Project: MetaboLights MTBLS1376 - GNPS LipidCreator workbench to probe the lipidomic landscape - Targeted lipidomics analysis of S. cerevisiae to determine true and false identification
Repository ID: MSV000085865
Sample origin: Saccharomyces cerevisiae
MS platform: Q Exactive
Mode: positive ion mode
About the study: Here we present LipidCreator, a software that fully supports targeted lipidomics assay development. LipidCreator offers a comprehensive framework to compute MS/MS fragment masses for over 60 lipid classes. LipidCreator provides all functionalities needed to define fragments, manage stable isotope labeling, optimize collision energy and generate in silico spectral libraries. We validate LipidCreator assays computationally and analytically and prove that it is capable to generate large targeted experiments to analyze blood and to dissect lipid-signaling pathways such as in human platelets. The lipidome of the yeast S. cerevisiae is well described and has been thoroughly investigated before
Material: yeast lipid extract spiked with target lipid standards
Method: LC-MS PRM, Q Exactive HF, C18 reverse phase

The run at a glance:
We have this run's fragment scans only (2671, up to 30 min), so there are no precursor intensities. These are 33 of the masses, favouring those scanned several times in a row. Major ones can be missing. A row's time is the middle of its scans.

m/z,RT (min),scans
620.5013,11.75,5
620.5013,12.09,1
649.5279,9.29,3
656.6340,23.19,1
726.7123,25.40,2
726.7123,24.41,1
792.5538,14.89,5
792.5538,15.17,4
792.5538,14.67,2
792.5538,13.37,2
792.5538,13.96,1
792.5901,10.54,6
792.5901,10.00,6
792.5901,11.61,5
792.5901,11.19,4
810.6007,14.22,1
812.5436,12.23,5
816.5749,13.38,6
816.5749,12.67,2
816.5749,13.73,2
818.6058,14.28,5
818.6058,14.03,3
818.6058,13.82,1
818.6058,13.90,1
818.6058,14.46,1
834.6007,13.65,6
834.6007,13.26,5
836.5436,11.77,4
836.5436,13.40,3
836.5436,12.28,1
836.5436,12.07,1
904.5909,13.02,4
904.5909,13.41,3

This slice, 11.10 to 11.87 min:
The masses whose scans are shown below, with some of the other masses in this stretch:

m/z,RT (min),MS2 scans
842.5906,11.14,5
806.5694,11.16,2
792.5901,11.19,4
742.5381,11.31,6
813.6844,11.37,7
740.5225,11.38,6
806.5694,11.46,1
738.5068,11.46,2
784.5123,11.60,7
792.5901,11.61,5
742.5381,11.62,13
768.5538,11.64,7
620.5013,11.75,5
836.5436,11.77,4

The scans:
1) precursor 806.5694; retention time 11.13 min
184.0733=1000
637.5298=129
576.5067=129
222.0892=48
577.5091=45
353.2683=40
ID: phosphatidylcholine; PC 38:6; C46H80NO8P; [M+H]+. Sum composition; the individual chains are not resolved.
Peak assignments: 184.0733: C5H15NO4P+ | 222.0892: C8H17NO4P+ | 353.2683: C21H37O4+

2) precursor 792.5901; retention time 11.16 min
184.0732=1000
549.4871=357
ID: Level 3: PC O-38:6 | C46H82NO7P | [M+H]+.
Peak assignments: 184.0732: C5H15NO4P+ | 549.4871: C35H65O4+

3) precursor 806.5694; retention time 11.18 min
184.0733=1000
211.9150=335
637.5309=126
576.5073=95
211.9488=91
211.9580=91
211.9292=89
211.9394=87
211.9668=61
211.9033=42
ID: Fragments are those of a phosphatidylcholine. Mass fits PC 38:6, C46H80NO8P, as [M+H]+. Sum composition; the individual chains are not resolved.
Peak assignments: 184.0733: C5H15NO4P+ | 637.5309: C39H74O4P+ loss of C7H7NO4

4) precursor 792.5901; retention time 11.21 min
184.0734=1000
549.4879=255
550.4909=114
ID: Lipid: PC O-38:6 (C46H82NO7P, [M+H]+).
Peak assignments: 184.0734: C5H15NO4P+ | 549.4879: C35H65O4+

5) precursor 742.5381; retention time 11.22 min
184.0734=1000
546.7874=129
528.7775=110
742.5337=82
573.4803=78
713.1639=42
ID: Composition C41H77NO8P+; not identified further. Confidence 0.99. Likely class: Glycerophospholipids.
Peak assignments: 184.0734: C5H15NO4P+ | 742.5337: C41H77NO8P+ precursor

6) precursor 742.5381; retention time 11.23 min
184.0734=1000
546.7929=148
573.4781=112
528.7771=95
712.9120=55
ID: Composition C41H77NO8P+; not identified further. Confidence 0.99.
Peak assignments: 184.0734: C5H15NO4P+

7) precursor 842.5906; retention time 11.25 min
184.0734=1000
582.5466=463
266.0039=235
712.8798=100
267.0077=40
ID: Likely formula C46H84NO10P ([M+H]+, ion C46H85NO10P+). Confidence 0.70. Likely class: Glycerophospholipids.
Peak assignments: 184.0734: C5H15NO4P+ | 582.5466: C36H72NO4+

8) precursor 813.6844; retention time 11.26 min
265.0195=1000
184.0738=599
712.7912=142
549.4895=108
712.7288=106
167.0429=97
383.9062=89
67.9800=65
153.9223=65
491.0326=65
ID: Fragments are those of a sphingomyelin. Mass fits SM 42:2;O2, C47H93N2O6P, as [M+H]+.
Peak assignments: 184.0738: C5H15NO4P+

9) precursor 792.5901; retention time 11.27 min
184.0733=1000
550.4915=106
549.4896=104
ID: ether phosphatidylcholine; PC O-38:6; C46H82NO7P; [M+H]+.
Peak assignments: 184.0733: C5H15NO4P+ | 549.4896: C35H65O4+

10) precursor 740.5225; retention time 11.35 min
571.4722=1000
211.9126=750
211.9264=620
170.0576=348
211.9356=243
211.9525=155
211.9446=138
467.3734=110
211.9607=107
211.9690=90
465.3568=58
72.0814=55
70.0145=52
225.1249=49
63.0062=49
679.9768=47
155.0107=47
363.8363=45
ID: Likely formula C41H74NO8P ([M+H]+, ion C41H75NO8P+). Some main peaks are unassigned, so the spectrum may be mixed.

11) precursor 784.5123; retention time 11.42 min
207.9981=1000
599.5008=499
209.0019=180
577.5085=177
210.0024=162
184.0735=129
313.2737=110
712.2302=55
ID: PS 36:4, C42H74NO10P, [M+H]+; phosphatidylserine by its class-specific fragments.
Peak assignments: 313.2737: C19H37O3+ | 577.5085: C36H67NO4+•

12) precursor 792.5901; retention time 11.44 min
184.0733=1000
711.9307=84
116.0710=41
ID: ether phosphatidylcholine; PC O-38:6; C46H82NO7P; [M+H]+.
Peak assignments: 116.0710: C5H10NO2+ | 184.0733: C5H15NO4P+

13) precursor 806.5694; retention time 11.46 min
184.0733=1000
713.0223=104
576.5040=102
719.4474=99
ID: PC 38:6, C46H80NO8P, [M+H]+; phosphatidylcholine by its class-specific fragments.
Peak assignments: 184.0733: C5H15NO4P+

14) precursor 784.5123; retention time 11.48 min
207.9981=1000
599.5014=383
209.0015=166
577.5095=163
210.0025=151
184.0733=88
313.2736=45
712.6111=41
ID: PS 36:4, C42H74NO10P, [M+H]+; phosphatidylserine by its class-specific fragments.
Peak assignments: 313.2736: C19H37O3+

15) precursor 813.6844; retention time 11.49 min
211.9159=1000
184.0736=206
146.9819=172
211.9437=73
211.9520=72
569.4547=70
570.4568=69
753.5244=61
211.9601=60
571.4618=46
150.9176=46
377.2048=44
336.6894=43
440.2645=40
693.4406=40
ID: Composition C47H94N2O6P+; not identified further. Some main peaks are unassigned, so the spectrum may be mixed.

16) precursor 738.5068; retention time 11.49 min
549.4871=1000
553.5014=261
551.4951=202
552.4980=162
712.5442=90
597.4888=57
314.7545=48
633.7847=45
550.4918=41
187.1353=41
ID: A weak lead: PE 36:5, C41H72NO8P, [M+H]+. Confidence 0.70.
Peak assignments: 549.4871: C35H65O4+ loss of C6H8NO4P | 552.4980: C34H66NO4+ loss of C7H7O4P | 597.4888: C39H65O4+ loss of C2H8NO4P

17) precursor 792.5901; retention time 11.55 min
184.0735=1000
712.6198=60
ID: Lipid: PC O-38:6 (C46H82NO7P, [M+H]+). Sum composition; the individual chains are not resolved.
Peak assignments: 184.0735: C5H15NO4P+

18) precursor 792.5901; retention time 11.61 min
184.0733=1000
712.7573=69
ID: ether phosphatidylcholine; PC O-38:6; C46H82NO7P; [M+H]+.
Peak assignments: 184.0733: C5H15NO4P+

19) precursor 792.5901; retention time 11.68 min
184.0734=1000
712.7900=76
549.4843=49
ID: [M+H]+ of PC O-38:6, C46H82NO7P (rule-based lipid annotation). Sum composition; the individual chains are not resolved.
Peak assignments: 184.0734: C5H15NO4P+

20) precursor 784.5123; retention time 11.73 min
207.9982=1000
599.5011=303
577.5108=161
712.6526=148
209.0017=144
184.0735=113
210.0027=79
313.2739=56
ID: Level 3: PS 36:4 | C42H74NO10P | [M+H]+.
Peak assignments: 313.2739: C19H37O3+

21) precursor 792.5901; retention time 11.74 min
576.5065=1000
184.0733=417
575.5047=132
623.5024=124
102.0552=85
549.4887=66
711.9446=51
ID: Best ion formula, uncertain: C46H83NO7P+.

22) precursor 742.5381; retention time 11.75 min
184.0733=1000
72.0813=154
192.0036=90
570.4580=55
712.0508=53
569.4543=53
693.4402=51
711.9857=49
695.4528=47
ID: Best ion formula, uncertain: C41H77NO8P+.
Peak assignments: 72.0813: C4H10N+ | 184.0733: C5H15NO4P+ | 569.4543: C30H66O7P+ loss of C11H11NO

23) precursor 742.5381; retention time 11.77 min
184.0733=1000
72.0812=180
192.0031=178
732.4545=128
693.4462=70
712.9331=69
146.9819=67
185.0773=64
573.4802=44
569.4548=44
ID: Best ion formula, uncertain: C41H77NO8P+.
Peak assignments: 72.0812: C4H10N+ | 184.0733: C5H15NO4P+ | 569.4548: C30H66O7P+ loss of C11H11NO

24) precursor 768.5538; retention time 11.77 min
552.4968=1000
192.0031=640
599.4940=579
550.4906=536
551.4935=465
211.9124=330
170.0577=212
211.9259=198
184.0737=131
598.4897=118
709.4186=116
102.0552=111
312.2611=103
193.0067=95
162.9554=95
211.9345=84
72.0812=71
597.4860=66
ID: Best ion formula, uncertain: C43H79NO8P+.

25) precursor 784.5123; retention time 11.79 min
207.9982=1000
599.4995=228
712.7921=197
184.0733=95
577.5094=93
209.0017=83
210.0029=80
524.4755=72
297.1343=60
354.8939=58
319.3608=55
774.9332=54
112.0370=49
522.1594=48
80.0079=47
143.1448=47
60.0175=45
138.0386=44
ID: Best ion formula, uncertain: C42H75NO10P+. Confidence 0.85. Likely class: Glycerophospholipids. This scan alone may not settle the call.
Peak assignments: 184.0733: C5H15NO4P+ | 297.1343: C15H21O6+

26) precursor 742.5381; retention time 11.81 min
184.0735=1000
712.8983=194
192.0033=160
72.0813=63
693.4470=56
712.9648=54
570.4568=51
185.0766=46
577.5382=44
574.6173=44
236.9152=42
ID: Composition C41H77NO8P+; not identified further. Confidence 0.95.
Peak assignments: 72.0813: C4H10N+ | 184.0735: C5H15NO4P+

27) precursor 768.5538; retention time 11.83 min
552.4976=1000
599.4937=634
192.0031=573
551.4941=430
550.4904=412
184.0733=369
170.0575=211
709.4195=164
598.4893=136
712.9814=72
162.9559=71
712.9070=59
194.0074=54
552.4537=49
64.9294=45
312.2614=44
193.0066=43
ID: Best ion formula, uncertain: C43H79NO8P+.
Peak assignments: 170.0575: C4H13NO4P+ | 184.0733: C5H15NO4P+ | 552.4537: C33H63NO3P+ | 552.4976: C34H66NO4+

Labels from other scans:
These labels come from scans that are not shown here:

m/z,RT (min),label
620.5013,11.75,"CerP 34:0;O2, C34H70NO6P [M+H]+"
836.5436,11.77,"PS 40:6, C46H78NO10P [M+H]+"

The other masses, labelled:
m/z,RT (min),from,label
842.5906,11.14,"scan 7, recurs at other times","probably C46H84NO10P [M+H]+ (perhaps background, or a peak's tail)"
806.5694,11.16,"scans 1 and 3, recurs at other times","PC 38:6, C46H80NO8P [M+H]+ (perhaps background, or a peak's tail)"
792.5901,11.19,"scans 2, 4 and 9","PC O-38:6, C46H82NO7P [M+H]+"
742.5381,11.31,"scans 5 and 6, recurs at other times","C41H77NO8P+ (perhaps background, or a peak's tail)"
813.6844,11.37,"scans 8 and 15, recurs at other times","SM 42:2;O2, C47H93N2O6P [M+H]+ (perhaps background, or a peak's tail)"
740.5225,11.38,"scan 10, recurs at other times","probably C41H74NO8P [M+H]+ (the spectrum may be mixed) (perhaps background, or a peak's tail)"
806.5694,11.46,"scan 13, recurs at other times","PC 38:6, C46H80NO8P [M+H]+ (perhaps background, or a peak's tail)"
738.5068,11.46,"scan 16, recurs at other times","tentatively PE 36:5, C41H72NO8P [M+H]+ (perhaps background, or a peak's tail)"
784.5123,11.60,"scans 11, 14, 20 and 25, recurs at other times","PS 36:4, C42H74NO10P [M+H]+ (perhaps background, or a peak's tail)"
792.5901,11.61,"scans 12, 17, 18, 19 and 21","PC O-38:6, C46H82NO7P [M+H]+"
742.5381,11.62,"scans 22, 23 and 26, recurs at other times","tentatively C41H77NO8P+ (perhaps background, or a peak's tail)"
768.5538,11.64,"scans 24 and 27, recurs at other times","tentatively C43H79NO8P+ (perhaps background, or a peak's tail)"